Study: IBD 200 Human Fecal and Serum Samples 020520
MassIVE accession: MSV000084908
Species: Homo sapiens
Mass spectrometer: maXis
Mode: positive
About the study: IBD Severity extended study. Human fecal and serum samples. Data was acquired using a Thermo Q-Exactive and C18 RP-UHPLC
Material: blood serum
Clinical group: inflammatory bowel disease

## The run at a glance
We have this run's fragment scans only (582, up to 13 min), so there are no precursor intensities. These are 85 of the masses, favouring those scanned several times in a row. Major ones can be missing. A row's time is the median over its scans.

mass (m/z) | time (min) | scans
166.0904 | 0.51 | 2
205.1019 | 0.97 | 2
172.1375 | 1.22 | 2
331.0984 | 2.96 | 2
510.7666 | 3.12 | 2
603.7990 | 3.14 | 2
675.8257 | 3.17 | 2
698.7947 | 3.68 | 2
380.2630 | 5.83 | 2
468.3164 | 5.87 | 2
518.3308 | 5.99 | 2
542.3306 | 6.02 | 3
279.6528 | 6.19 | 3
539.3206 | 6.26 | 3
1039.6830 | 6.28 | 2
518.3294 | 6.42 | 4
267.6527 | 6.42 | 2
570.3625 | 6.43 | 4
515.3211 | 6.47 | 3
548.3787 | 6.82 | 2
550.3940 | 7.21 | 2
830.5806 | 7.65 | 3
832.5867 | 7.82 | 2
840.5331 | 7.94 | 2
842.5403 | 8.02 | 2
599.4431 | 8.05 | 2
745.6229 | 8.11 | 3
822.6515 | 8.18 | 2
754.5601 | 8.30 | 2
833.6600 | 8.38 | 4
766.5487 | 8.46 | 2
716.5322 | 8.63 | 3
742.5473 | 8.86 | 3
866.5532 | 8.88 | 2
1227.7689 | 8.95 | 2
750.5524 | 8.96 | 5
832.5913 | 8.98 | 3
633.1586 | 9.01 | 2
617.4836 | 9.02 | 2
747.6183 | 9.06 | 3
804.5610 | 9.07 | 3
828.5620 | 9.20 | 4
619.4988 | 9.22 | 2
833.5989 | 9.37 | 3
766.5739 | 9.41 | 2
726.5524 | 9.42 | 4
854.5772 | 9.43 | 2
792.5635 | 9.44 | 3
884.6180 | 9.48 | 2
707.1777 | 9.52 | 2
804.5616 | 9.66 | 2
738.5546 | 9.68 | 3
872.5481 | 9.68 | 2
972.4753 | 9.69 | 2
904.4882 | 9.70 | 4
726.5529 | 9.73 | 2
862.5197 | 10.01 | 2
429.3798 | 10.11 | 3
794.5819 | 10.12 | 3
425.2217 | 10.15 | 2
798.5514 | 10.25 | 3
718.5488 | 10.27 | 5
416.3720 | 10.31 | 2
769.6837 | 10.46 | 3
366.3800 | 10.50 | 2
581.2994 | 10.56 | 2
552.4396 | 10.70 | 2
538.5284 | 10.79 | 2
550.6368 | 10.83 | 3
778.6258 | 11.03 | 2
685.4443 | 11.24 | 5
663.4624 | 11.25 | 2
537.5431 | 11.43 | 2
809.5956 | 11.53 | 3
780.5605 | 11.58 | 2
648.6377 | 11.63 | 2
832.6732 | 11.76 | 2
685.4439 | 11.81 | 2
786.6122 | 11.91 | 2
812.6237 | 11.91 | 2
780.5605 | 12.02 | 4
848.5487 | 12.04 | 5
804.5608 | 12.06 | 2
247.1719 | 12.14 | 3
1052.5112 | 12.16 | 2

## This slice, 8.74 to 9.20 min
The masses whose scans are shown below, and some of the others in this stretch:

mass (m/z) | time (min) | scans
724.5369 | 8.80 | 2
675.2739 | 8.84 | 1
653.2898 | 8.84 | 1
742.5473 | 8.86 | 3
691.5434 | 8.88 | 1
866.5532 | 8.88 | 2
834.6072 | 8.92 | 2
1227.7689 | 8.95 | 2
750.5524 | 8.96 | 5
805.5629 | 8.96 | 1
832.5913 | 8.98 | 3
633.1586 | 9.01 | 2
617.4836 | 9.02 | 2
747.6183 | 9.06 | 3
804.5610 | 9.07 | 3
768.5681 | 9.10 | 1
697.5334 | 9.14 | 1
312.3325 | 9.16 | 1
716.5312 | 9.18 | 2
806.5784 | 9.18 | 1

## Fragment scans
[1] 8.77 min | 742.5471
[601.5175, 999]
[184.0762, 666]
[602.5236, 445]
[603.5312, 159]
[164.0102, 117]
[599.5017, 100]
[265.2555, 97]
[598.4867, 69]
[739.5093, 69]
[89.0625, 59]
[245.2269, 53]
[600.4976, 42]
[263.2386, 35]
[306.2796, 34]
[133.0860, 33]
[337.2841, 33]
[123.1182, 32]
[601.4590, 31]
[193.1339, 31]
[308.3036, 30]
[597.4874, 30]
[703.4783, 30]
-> Composition C41H77NO8P+; not identified further. Estimated probability 0.99.
Peaks:
- 164.0102: C4H7NO4P+
- 184.0762: C12H10NO+
- 245.2269: C18H29+
- 265.2555: C18H33O+
- 600.4976: C38H66NO4+
- 601.5175: C39H69O4+

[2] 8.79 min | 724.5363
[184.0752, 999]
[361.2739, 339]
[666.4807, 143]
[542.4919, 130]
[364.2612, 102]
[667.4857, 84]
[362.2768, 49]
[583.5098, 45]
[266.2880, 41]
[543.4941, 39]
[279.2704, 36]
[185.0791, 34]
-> Composition C41H75NO7P+; not identified further. Estimated probability 0.99. Class: Glycerophospholipids.
Peaks:
- 361.2739: C23H37O3+
- 542.4919: C36H64NO2+
- 583.5098: C39H67O3+
- 666.4807: C38H69NO6P+ loss of C3H6O

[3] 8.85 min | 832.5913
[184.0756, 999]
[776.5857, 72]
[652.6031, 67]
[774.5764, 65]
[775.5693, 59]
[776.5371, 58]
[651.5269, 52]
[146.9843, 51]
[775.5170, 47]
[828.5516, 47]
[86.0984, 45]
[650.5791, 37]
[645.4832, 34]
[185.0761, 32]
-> Likely formula C48H82NO8P ([M+H]+, ion C48H83NO8P+). Estimated probability 0.92. Class: Glycerophospholipids.
Peaks:
- 146.9843: C4H4O4P+
- 184.0756: C12H10NO+
- 652.6031: C44H78NO2+
- 774.5764: C46H81NO6P+ loss of C2H2O2
- 775.5693: C46H80O7P+ loss of C2H3NO
- 776.5857: C46H83NO6P+ loss of C2O2

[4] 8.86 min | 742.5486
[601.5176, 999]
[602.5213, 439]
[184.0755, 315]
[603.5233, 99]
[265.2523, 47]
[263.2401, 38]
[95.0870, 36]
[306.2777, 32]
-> Composition C41H77NO8P+; not identified further. Estimated probability 0.99. Class: Glycerophospholipids.
Peaks:
- 184.0755: C12H10NO+
- 265.2523: C18H33O+
- 601.5176: C39H69O4+

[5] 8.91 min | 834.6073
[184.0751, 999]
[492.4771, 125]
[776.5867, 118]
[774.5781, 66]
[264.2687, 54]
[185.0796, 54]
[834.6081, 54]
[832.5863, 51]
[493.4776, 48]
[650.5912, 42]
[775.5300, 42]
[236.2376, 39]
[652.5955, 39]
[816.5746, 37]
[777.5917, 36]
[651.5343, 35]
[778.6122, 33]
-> Likely formula C48H84NO8P ([M+H]+, ion C48H85NO8P+). Estimated probability 0.76. Class: Glycerophospholipids.
Peaks:
- 264.2687: C18H34N+
- 492.4771: C32H62NO2+
- 774.5781: C46H81NO6P+ loss of C2H4O2
- 775.5300: C45H76O8P+ loss of C3H9N
- 776.5867: C46H83NO6P+ loss of C2H2O2
- 834.6081: precursor

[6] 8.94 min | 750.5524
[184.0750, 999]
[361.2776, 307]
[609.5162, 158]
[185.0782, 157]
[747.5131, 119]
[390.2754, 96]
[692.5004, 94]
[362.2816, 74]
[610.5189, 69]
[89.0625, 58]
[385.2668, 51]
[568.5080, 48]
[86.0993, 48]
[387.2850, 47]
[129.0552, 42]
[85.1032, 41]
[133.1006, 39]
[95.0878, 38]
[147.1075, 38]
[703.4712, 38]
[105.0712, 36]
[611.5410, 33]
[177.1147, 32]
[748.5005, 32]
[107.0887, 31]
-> [M]+ of C40H81NO7PS; a weak lead is palmitoyl monothiophosphatidylcholine, CCCCCCCCCCCCCCCC(=O)OCC(COP(=O)(O)OCC[N+](C)(C)C)SC(=O)CCCCCCCCCCCCCCC or something close to it. Estimated probability 0.59.
Peaks:
- 129.0552: C6H9O3+
- 692.5004: C37H75NO6PS+ loss of C3H6O

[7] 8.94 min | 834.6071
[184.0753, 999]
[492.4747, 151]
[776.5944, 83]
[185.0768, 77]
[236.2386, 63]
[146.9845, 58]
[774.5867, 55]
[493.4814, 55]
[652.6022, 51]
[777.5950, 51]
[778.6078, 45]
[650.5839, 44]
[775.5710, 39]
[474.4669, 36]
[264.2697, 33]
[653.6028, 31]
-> Likely formula C48H84NO8P ([M+H]+, ion C48H85NO8P+). Estimated probability 0.80. Class: Glycerophospholipids.
Peaks:
- 146.9845: C4H4O4P+
- 236.2386: C16H30N+
- 493.4814: C36H61+
- 652.6022: C44H78NO2+
- 778.6078: C46H85NO6P+ loss of C2O2

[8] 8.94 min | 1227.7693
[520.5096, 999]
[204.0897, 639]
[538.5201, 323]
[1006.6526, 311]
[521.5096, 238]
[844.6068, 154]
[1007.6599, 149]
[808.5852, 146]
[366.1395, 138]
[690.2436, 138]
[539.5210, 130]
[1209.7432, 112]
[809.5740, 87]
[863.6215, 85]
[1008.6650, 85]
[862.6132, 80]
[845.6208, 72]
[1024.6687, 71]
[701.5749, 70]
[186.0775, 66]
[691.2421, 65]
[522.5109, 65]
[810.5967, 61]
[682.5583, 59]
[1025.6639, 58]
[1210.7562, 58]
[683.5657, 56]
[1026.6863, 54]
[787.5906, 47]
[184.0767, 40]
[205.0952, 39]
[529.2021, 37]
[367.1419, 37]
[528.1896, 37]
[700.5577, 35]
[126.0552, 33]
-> Composition C60H111N2O23+; not identified further. Much of the strong signal is not assigned to this ion.

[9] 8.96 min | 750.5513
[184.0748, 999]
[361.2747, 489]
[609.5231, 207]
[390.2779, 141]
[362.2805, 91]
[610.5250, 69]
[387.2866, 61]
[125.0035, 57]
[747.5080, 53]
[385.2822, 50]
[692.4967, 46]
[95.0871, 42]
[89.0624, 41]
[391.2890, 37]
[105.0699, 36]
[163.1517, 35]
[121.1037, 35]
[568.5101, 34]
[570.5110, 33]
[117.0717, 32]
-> Best ion formula, uncertain: C43H77NO7P+. This scan alone may not settle the call. Estimated probability 0.52.
Peaks:
- 95.0871: C7H11+
- 361.2747: C23H37O3+
- 387.2866: C25H39O3+
- 609.5231: C41H69O3+
- 692.4967: C40H71NO6P+ loss of C3H6O

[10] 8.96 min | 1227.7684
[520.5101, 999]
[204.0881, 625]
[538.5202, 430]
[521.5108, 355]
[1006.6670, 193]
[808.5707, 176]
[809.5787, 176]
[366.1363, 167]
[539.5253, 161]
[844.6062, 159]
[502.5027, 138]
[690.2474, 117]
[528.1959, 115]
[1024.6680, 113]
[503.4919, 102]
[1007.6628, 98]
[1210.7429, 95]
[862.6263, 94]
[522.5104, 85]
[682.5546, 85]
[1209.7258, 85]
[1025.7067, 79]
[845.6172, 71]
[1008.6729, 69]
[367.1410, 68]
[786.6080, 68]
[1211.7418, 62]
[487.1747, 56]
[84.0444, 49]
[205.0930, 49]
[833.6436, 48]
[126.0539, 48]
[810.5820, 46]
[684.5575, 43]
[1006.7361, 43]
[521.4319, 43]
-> Composition C60H111N2O23+; not identified further. Much of the strong signal is not assigned to this ion.

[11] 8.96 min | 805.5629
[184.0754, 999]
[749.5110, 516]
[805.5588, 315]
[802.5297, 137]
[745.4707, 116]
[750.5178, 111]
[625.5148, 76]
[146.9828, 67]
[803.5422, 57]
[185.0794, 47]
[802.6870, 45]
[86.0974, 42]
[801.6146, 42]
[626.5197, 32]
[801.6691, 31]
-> Composition C42H82N2O10P+; not identified further. Estimated probability 0.94.
Peaks:
- 86.0974: C5H12N+
- 146.9828: C4H4O4P+
- 749.5110: C38H74N2O10P+ loss of C4H8

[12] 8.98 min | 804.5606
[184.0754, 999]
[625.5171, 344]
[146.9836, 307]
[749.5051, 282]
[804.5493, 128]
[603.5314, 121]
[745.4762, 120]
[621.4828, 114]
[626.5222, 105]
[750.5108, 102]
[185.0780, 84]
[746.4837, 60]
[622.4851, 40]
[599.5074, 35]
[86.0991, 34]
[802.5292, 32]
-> Probably PC 38:7, C46H78NO8P, as [M+H]+. This scan alone may not settle the call. Estimated probability 0.82.
Peaks:
- 146.9836: C4H4O4P+
- 184.0754: C12H10NO+
- 745.4762: C43H70O8P+ loss of C3H9N
- 749.5051: C43H74O8P+ loss of C3H5N
- 804.5493: precursor

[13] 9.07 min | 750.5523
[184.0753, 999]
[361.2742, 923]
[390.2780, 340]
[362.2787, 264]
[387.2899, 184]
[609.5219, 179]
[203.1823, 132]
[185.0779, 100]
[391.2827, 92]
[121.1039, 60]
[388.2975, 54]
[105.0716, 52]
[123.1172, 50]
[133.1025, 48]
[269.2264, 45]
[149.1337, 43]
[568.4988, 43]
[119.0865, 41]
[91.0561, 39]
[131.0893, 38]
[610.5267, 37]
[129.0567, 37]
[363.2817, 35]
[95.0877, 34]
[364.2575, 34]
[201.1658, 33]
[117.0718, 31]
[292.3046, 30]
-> Composition C43H77NO7P+; not identified further. Estimated probability 0.99.
Peaks:
- 105.0716: C8H9+
- 119.0865: C9H11+
- 123.1172: C9H15+
- 133.1025: C10H13+
- 149.1337: C11H17+
- 269.2264: C20H29+
- 361.2742: C23H37O3+
- 387.2899: C25H39O3+

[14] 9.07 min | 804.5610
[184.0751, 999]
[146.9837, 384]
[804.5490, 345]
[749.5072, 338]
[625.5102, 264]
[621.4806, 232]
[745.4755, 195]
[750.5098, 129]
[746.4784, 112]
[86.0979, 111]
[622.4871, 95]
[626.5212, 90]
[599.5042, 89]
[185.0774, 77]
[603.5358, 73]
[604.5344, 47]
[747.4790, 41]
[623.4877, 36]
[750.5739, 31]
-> Probably PC 38:7, C46H78NO8P, as [M+H]+. This scan alone may not settle the call. Estimated probability 0.87.
Peaks:
- 86.0979: C5H12N+
- 146.9837: C4H4O4P+
- 599.5042: C39H67O4+
- 603.5358: C39H71O4+
- 745.4755: C43H70O8P+ loss of C3H9N
- 746.4784: C42H69NO8P+ loss of C4H10
- 749.5072: C43H74O8P+ loss of C3H5N
- 804.5490: precursor

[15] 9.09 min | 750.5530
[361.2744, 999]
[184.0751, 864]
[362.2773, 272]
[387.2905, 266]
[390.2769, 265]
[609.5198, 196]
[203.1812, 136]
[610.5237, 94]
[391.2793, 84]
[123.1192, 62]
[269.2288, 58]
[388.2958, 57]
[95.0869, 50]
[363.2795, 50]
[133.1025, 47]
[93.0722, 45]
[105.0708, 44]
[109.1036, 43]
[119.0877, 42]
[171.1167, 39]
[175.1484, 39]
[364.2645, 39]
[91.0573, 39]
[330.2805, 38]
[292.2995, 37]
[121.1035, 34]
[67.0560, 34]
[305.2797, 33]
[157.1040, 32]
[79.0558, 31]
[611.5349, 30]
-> Composition C43H77NO7P+; not identified further. Estimated probability 1.00. Class: Glycerophospholipids.
Peaks:
- 95.0869: C7H11+
- 105.0708: C8H9+
- 133.1025: C10H13+
- 203.1812: C15H23+
- 269.2288: C20H29+
- 361.2744: C23H37O3+
- 387.2905: C25H39O3+

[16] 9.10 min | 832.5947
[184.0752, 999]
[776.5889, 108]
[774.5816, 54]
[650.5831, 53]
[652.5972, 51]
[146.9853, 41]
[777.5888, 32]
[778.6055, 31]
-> Best ion formula, uncertain: C48H83NO8P+. This scan alone may not settle the call. Estimated probability 0.55.
Peaks:
- 146.9853: C4H4O4P+
- 776.5889: C46H83NO6P+ loss of C2O2

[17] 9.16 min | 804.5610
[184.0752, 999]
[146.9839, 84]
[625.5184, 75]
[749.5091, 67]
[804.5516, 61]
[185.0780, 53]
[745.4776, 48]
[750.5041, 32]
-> [M+H]+ of PC 38:7, C46H78NO8P. Estimated probability 0.93.
Peaks:
- 146.9839: C4H4O4P+
- 745.4776: C43H70O8P+ loss of C3H9N
- 749.5091: C43H74O8P+ loss of C3H5N
- 804.5516: precursor

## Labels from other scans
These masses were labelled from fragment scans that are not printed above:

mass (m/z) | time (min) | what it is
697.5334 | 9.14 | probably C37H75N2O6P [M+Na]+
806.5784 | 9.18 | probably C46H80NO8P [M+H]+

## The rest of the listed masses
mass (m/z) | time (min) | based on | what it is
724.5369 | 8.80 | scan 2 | C41H75NO7P+
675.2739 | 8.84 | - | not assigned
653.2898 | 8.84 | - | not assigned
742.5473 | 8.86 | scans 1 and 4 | C41H77NO8P+
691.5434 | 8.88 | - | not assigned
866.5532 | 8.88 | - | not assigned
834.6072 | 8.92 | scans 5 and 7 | probably C48H84NO8P [M+H]+
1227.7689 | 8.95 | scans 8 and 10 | probably C60H111N2O23+ (the spectrum may be mixed)
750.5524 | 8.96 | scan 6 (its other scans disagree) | tentatively palmitoyl monothiophosphatidylcholine or an isomer, C40H81NO7PS [M]+
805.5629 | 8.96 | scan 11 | C42H82N2O10P+
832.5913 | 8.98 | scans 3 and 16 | probably C48H82NO8P [M+H]+
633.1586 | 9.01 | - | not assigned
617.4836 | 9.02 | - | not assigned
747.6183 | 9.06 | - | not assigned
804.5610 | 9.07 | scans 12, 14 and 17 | likely PC 38:7, C46H78NO8P [M+H]+
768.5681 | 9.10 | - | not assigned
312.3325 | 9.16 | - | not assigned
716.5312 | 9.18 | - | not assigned